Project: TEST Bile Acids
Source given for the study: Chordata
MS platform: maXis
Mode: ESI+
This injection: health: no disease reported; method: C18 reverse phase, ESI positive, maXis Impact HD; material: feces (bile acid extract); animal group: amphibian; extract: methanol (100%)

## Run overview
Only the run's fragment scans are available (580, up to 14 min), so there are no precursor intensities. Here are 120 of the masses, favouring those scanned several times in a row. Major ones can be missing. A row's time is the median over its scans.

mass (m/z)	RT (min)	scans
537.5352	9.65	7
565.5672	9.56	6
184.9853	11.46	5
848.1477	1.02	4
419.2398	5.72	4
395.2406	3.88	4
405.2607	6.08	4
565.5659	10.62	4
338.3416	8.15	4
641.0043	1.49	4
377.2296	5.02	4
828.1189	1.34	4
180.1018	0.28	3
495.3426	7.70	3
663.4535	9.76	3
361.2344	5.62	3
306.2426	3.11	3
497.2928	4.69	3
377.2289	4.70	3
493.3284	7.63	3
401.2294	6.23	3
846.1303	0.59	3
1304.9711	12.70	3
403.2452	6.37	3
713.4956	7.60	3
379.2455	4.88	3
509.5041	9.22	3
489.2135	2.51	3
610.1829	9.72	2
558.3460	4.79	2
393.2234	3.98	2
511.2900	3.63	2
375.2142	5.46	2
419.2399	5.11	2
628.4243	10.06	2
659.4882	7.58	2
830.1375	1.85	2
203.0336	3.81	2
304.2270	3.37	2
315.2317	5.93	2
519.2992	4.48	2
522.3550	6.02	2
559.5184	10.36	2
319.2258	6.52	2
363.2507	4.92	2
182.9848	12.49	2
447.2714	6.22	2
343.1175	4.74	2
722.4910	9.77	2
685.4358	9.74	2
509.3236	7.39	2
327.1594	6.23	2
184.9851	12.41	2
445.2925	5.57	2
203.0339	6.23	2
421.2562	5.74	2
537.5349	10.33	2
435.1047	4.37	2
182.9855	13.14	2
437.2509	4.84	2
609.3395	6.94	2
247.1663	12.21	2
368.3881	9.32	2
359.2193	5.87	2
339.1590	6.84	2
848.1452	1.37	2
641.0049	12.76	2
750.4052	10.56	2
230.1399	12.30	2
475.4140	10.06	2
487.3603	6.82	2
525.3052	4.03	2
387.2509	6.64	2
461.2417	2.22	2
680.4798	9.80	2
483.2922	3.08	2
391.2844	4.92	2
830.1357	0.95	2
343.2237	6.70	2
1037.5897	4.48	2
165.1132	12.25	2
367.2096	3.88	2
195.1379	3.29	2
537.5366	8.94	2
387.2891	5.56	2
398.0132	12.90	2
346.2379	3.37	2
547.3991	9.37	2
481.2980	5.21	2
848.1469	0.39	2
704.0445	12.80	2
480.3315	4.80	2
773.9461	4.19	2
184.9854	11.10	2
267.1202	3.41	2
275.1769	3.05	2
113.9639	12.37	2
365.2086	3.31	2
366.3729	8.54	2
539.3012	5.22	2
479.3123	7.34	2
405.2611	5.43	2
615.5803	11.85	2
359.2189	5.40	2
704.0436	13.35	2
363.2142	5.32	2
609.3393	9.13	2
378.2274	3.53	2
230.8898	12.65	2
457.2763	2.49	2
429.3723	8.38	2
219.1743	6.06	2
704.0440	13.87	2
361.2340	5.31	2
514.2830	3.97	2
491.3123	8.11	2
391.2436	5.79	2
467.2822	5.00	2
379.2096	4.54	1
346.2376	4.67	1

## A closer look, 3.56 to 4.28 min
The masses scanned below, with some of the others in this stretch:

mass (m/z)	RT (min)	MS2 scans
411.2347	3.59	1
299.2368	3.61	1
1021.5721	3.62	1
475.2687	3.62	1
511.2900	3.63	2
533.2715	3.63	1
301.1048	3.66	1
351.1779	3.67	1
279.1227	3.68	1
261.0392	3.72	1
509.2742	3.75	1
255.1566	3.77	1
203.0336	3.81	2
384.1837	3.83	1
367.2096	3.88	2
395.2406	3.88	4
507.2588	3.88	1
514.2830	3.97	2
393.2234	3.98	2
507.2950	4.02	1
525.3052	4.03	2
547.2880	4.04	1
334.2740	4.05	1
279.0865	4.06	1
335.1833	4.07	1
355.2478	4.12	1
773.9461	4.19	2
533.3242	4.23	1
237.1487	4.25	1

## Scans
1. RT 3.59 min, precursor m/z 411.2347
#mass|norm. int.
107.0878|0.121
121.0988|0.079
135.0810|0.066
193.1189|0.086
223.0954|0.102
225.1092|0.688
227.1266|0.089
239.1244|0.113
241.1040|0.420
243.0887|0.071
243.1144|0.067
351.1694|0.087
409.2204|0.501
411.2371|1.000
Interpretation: Candidate ion formulas, none certain: C20H36NaO7+, score 0.09. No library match.

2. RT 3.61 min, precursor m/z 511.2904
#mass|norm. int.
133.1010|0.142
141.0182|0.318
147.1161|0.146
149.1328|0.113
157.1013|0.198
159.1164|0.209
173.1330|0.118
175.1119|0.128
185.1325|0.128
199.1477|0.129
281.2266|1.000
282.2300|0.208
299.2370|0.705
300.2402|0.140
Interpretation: Ion C27H43O9+, likely [M+H]+ of C27H42O9; structure open. Class: Steroids and steroid derivatives.
Peak assignments: 133.1010 = C10H13+ | 141.0182 = C6H5O4+ | 147.1161 = C11H15+ | 149.1328 = C11H17+ | 157.1013 = C12H13+ | 159.1164 = C12H15+ | 173.1330 = C13H17+ | 175.1119 = C12H15O+ | 185.1325 = C14H17+ | 199.1477 = C15H19+ | 281.2266 = C21H29+ | 299.2370 = C21H31O+

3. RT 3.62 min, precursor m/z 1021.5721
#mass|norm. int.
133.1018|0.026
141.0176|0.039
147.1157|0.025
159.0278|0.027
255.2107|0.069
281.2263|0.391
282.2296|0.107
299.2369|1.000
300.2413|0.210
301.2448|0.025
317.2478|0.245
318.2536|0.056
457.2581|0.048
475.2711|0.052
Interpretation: Comes out with scan 2, and the two masses fit one molecule, C27H42O9, as [M+H]+ there and [2M+H]+ here. So this ion is probably C54H85O18+.
Peak assignments: 255.2107 = C19H27+ | 281.2263 = C21H29+ | 299.2369 = C21H31O+ | 317.2478 = C21H33O2+ | 457.2581 = C27H37O6+

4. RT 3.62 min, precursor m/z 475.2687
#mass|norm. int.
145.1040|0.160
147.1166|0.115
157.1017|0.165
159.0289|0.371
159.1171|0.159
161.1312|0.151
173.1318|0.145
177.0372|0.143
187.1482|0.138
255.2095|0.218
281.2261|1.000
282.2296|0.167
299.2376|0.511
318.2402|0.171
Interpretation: Comes out with scan 2, and together they fit one molecule, C27H42O9, as [M+H]+ there and [M+H-2H2O]+ here. Without that clue: Precursor loses C6H8O6 to 299.2376. By mass alone: 173.1318 C13H17+, 159.1171 C12H15+, 159.0289 C6H7O5+, 147.1166 C11H15+. No confident formula. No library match.

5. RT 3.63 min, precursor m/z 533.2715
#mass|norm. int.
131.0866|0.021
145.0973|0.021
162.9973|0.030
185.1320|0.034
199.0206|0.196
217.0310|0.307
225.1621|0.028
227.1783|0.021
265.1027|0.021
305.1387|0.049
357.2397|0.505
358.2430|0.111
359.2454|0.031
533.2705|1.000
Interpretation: Elutes with scan 2, and the two masses fit one molecule, C27H42O9, as [M+H]+ there and [M+Na]+ here. So this ion is probably C27H42NaO9+.
Peak assignments: 185.1320 = C14H17+ | 199.0206 = C6H8NaO6+ | 217.0310 = C6H10NaO7+ | 227.1783 = C17H23+ | 305.1387 = C17H21O5+ | 357.2397 = C21H34NaO3+ (C6H8O6 lost) | 533.2705 = C27H42NaO9+ precursor
Structure candidates for C27H42O9 [M+Na]+, most likely first: 17alpha-hydroxypregnanolone glucuronide, CC(=O)C1(O)CCC2C3CCC4CC(OC5OC(C(=O)O)C(O)C(O)C5O)CCC4(C)C3CCC21C 0.08 | CC12CCC(O)CC1CCC1C2CCC2(C)C(C(=O)COC3OC(C(=O)O)C(O)C(O)C3O)CCC12 0.06 | something else 0.86

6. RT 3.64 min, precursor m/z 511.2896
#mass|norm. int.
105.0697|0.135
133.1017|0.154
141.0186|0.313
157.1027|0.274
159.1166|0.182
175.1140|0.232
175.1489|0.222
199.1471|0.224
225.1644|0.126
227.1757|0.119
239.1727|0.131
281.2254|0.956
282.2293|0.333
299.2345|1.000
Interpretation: Tentative composition C27H43O9+. This ion alone may not settle the call.

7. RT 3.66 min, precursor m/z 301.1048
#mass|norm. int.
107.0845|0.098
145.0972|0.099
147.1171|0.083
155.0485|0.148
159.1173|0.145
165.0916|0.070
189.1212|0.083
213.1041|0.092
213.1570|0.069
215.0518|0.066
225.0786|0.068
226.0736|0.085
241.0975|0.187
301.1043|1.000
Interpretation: Tentative composition C15H18NaO5+.

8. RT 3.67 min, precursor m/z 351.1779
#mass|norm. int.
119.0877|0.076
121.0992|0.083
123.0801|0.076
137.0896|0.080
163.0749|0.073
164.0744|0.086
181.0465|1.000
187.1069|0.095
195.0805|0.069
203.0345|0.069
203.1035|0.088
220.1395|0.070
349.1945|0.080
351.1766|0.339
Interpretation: Tentative composition C17H28NaO6+.
Peak assignments: 123.0801 = C8H11O+ | 163.0749 = C10H11O2+ | 181.0465 = C7H10NaO4+ (C10H18O2 lost) | 195.0805 = C14H11O+ | 203.1035 = C11H16NaO2+ (C6H12O4 lost) | 351.1766 = C17H28NaO6+ precursor

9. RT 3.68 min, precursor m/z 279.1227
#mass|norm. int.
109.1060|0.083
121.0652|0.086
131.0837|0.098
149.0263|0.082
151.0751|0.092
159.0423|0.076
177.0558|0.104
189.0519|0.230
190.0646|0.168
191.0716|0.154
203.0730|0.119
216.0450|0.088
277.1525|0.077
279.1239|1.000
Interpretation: Tentative composition C15H19O5+.

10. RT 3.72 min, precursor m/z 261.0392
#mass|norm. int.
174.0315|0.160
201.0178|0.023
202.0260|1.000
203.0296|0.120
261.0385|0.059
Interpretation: Ion formula C13H9O6+; adduct and structure open. Class: Coumarins and derivatives.
Peak assignments: 174.0315 = C10H6O3+• | 202.0260 = C11H6O4+• | 261.0385 = C13H9O6+ precursor

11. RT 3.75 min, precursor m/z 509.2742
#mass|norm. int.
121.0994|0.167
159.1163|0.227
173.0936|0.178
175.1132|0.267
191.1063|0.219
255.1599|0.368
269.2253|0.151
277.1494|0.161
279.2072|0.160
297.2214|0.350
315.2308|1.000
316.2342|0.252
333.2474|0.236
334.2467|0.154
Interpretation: Tentative composition C27H41O9+.

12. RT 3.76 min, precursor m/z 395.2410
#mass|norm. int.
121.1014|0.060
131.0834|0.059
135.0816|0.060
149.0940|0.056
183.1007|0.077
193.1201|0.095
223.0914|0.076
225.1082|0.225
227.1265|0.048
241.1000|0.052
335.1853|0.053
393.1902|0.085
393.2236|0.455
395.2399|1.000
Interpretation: Tentative composition C20H36NaO6+. This scan alone may not settle the call.

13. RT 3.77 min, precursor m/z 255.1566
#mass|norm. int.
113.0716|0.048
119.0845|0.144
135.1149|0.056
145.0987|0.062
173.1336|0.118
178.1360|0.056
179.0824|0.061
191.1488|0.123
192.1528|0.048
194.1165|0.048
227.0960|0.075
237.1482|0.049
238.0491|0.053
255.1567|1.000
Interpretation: Tentative composition C12H24NaO4+.

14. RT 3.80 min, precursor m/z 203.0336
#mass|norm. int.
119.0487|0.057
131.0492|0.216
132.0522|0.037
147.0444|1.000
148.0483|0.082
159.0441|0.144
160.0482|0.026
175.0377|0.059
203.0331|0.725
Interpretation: Ion C11H7O4+, likely [M+H]+ of C11H6O4; structure open. This spectrum alone may not be enough to confirm it.
Peak assignments: 119.0487 = C8H7O+ (C3O3 lost) | 131.0492 = C9H7O+ (C2O3 lost) | 147.0444 = C9H7O2+ (C2O2 lost) | 159.0441 = C10H7O2+ (CO2 lost) | 203.0331 = C11H7O4+ precursor
Structure candidates for C11H6O4 [M+H]+, most likely first: Xanthotoxol, O=c1ccc2cc3ccoc3c(O)c2o1 0.23 | Bergaptol, O=c1ccc2c(O)c3ccoc3cc2o1 0.06 | something else 0.71

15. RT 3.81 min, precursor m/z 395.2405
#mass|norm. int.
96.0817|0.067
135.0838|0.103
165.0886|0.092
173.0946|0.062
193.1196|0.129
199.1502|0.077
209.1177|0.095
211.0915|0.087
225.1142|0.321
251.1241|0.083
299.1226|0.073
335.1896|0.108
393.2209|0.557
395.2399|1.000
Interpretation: Tentative composition C20H36NaO6+. This scan alone may not settle the call.

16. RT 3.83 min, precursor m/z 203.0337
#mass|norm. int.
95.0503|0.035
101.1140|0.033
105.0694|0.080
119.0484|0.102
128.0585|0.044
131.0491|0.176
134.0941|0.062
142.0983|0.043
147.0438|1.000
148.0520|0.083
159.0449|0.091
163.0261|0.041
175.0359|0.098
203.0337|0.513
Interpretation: Ion C11H7O4+, likely [M+H]+ of C11H6O4; structure open. This spectrum alone may not be enough to confirm it.
Peak assignments: 119.0484 = C8H7O+ (C3O3 lost) | 131.0491 = C9H7O+ (C2O3 lost) | 147.0438 = C9H7O2+ (C2O2 lost) | 159.0449 = C10H7O2+ (CO2 lost) | 203.0337 = C11H7O4+ precursor
Structure candidates for C11H6O4 [M+H]+, most likely first: Xanthotoxol, O=c1ccc2cc3ccoc3c(O)c2o1 0.23 | Bergaptol, O=c1ccc2c(O)c3ccoc3cc2o1 0.06 | something else 0.71

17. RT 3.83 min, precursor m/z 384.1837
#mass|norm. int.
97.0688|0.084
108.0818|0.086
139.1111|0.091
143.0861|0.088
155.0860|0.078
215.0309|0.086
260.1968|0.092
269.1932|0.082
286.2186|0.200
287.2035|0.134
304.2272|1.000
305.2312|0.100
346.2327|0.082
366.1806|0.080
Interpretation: Tentative composition C19H30NO5S+.
Peak assignments: 139.1111 = C9H15O+ | 143.0861 = C11H11+ | 155.0860 = C12H11+ | 269.1932 = C16H29OS+ (C3HNO4 lost) | 304.2272 = C19H30NO2+ (SO3 lost)

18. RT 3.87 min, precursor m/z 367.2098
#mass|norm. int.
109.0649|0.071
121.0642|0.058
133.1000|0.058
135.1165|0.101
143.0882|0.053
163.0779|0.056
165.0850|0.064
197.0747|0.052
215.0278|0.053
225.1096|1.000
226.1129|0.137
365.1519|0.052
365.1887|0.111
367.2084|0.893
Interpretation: By mass alone: 135.1165 C10H15+, 109.0649 C7H9O+. No confident formula. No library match.

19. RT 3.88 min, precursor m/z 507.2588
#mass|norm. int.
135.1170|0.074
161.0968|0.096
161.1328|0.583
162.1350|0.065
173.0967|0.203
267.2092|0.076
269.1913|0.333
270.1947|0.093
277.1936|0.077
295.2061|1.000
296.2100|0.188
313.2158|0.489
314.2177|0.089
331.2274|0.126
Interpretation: Ion formula C27H39O9+; adduct and structure open. Class: Steroids and steroid derivatives.
Peak assignments: 135.1170 = C10H15+ | 161.0968 = C11H13O+ | 161.1328 = C12H17+ | 173.0967 = C12H13O+ | 295.2061 = C21H27O+ | 313.2158 = C21H29O2+ (C6H10O7 lost) | 331.2274 = C21H31O3+ (C6H8O6 lost)

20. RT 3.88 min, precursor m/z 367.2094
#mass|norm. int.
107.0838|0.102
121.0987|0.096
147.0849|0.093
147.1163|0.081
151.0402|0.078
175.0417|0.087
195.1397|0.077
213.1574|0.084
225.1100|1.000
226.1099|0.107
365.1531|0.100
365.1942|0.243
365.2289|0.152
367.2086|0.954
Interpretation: By mass alone: 147.1163 C11H15+. No confident formula. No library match.

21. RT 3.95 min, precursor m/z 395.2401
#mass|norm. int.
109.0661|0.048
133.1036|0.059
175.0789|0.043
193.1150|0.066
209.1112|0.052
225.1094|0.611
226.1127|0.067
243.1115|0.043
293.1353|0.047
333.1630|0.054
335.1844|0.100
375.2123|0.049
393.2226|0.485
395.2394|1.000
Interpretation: Tentative composition C20H36NaO6+.

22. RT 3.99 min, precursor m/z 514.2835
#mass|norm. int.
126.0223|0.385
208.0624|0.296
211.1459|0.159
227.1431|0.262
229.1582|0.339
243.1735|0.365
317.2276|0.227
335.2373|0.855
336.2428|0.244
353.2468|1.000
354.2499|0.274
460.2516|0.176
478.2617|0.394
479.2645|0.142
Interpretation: [M+H]+ of C26H43NO7S; best candidate, uncertain: 7-oxo-taurodeoxycholate, CC(CCC(=O)NCCS(=O)(=O)O)C1CCC2C3C(=O)CC4CC(O)CCC4(C)C3CC(O)C12C. Class: Steroids and steroid derivatives.
Peak assignments: 126.0223 = C2H8NO3S+ | 227.1431 = C16H19O+ | 229.1582 = C16H21O+ | 243.1735 = C17H23O+ | 335.2373 = C24H31O+ | 353.2468 = C24H33O2+ | 460.2516 = C26H38NO4S+ (3 H2O lost) | 478.2617 = C26H40NO5S+ (2 H2O lost)
Structure candidates for C26H43NO7S [M+H]+, most likely first: 7-oxo-taurodeoxycholate, CC(CCC(=O)NCCS(=O)(=O)O)C1CCC2C3C(=O)CC4CC(O)CCC4(C)C3CC(O)C12C 0.67 | something else 0.33

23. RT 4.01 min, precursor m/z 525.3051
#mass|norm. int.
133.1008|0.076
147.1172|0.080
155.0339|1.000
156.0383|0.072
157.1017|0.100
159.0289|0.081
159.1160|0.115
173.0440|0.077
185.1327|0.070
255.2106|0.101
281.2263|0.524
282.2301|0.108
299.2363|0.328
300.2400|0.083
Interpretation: Ion C28H45O9+, likely [M+H]+ of C28H44O9; structure open. Class: Steroids and steroid derivatives.
Peak assignments: 133.1008 = C10H13+ | 147.1172 = C11H15+ | 155.0339 = C7H7O4+ | 157.1017 = C12H13+ | 159.0289 = C6H7O5+ | 159.1160 = C12H15+ | 173.0440 = C7H9O5+ | 185.1327 = C14H17+ | 255.2106 = C19H27+ | 281.2263 = C21H29+ | 299.2363 = C21H31O+

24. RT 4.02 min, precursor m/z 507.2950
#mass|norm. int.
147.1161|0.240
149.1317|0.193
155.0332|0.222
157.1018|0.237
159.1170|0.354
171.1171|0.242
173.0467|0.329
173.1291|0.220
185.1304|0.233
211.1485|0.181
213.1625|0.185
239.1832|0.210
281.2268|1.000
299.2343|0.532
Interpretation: Ion formula C28H43O8+; adduct and structure open.
Peak assignments: 147.1161 = C11H15+ | 149.1317 = C11H17+ | 155.0332 = C7H7O4+ | 157.1018 = C12H13+ | 159.1170 = C12H15+ | 171.1171 = C13H15+ | 211.1485 = C16H19+ | 281.2268 = C21H29+

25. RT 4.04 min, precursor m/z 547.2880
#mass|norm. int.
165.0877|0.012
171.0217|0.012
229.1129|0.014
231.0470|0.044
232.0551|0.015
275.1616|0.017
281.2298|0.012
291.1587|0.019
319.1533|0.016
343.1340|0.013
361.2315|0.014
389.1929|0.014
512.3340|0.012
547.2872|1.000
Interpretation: Appears at about the same time as scan 23, and together they fit one molecule, C28H44O9, as [M+H]+ there and [M+Na]+ here. The ion is then C28H44NaO9+.

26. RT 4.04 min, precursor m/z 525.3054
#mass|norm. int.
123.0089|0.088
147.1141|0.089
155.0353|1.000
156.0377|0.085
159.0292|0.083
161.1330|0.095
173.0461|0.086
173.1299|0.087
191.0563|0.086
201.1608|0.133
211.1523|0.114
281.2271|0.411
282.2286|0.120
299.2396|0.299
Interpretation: Tentative composition C28H45O9+. This ion alone may not settle the call.

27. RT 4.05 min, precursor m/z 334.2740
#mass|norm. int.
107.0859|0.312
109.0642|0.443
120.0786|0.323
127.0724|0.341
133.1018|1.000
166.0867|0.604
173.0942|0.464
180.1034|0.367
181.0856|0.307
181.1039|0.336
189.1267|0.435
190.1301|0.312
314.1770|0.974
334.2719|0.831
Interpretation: Ion formula C21H36NO2+; adduct and structure open. Some main peaks are unassigned, so the spectrum may be mixed.

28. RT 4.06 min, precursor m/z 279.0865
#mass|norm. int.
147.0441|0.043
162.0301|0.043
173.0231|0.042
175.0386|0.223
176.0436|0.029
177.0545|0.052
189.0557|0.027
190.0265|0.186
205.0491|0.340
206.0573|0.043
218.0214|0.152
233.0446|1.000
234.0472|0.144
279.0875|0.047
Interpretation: Ion C14H15O6+, likely [M+H]+ of C14H14O6; structure open.
Peak assignments: 147.0441 = C9H7O2+ (C5H8O4 lost) | 175.0386 = C10H7O3+ (C4H8O3 lost) | 177.0545 = C10H9O3+ (C4H6O3 lost) | 190.0265 = C10H6O4+• | 205.0491 = C11H9O4+ (C3H6O2 lost) | 218.0214 = C11H6O5+• | 233.0446 = C12H9O5+ (C2H6O lost) | 279.0875 = C14H15O6+ precursor

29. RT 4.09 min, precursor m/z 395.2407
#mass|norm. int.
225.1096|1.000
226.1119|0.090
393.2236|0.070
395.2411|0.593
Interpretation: Tentative composition C20H36NaO6+.
Peak assignments: 225.1096 = C10H18NaO4+ (C10H18O2 lost) | 395.2411 = C20H36NaO6+ precursor

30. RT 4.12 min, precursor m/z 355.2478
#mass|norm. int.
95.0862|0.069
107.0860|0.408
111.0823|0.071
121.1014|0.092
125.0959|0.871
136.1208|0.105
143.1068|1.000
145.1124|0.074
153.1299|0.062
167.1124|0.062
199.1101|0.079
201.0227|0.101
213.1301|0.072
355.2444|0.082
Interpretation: Ion formula C20H35O5+; adduct and structure open. Class: Prenol lipids.
Peak assignments: 95.0862 = C7H11+ | 107.0860 = C8H11+ | 121.1014 = C9H13+ | 125.0959 = C8H13O+ | 143.1068 = C8H15O2+ | 355.2444 = C20H35O5+ precursor

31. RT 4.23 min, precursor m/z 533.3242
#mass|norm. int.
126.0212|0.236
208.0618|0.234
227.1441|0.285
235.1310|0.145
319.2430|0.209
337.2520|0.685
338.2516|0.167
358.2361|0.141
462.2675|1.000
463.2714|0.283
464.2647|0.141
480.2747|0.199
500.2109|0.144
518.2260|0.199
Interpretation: Likely Taurocholic acid, CC(CCC(=O)NCCS(=O)(=O)O)C1CCC2C3C(O)CC4CC(O)CCC4(C)C3CC(O)C12C or a close isomer (C26H45NO7S, [M+NH4]+).

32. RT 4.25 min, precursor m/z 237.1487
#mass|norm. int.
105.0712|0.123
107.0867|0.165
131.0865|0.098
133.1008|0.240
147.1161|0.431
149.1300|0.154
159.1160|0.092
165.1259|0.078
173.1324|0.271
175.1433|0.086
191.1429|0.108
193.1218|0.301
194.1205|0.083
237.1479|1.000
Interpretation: Ion formula C14H21O3+; adduct and structure open.
Peak assignments: 133.1008 = C10H13+ (C4H8O3 lost) | 147.1161 = C11H15+ (C3H6O3 lost) | 159.1160 = C12H15+ (C2H6O3 lost) | 173.1324 = C13H17+ (CH2O2 + H2O lost) | 191.1429 = C13H19O+ (CH2O2 lost) | 193.1218 = C12H17O2+ (C2H4O lost) | 237.1479 = C14H21O3+ precursor

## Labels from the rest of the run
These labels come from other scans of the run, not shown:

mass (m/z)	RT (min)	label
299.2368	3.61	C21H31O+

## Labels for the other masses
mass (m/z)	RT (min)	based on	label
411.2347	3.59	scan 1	unlabelled
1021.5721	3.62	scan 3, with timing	probably [2M+H]+ of the molecule that gives 511.2900 (C27H42O9)
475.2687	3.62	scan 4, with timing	probably [M+H-2H2O]+ of the molecule that gives 511.2900 (C27H42O9)
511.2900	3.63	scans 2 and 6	probably C27H42O9 [M+H]+
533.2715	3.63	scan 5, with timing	probably [M+Na]+ of the molecule that gives 511.2900 (C27H42O9)
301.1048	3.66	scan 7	tentatively C15H18NaO5+
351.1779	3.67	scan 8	tentatively C17H28NaO6+
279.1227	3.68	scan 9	tentatively C15H19O5+
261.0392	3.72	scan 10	C13H9O6+
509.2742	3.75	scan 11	tentatively C27H41O9+
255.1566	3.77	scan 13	tentatively C12H24NaO4+
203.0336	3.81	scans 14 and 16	probably C11H6O4 [M+H]+
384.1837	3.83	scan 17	tentatively C19H30NO5S+
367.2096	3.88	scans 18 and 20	unlabelled
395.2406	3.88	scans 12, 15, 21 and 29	tentatively C20H36NaO6+
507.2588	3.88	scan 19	C27H39O9+
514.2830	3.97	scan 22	tentatively 7-oxo-taurodeoxycholate, C26H43NO7S [M+H]+
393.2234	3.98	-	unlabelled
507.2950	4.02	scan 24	C28H43O8+
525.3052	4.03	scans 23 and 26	probably C28H44O9 [M+H]+
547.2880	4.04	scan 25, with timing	probably [M+Na]+ of the molecule that gives 525.3052 (C28H44O9)
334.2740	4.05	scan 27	probably C21H36NO2+ (the spectrum may be mixed)
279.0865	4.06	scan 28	probably C14H14O6 [M+H]+
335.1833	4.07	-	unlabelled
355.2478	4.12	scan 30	C20H35O5+
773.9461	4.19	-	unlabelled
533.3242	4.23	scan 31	likely Taurocholic acid or an isomer, C26H45NO7S [M+NH4]+
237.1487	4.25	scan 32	C14H21O3+

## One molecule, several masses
- At 3.63 min, 4 masses probably come from one molecule, C27H42O9: 511.2900 [M+H]+, 533.2715 [M+Na]+, 475.2687 [M+H-2H2O]+ and 1021.5721 [2M+H]+.
- At 4.03 min, 2 masses probably come from one molecule, C28H44O9: 525.3052 [M+H]+ and 547.2880 [M+Na]+.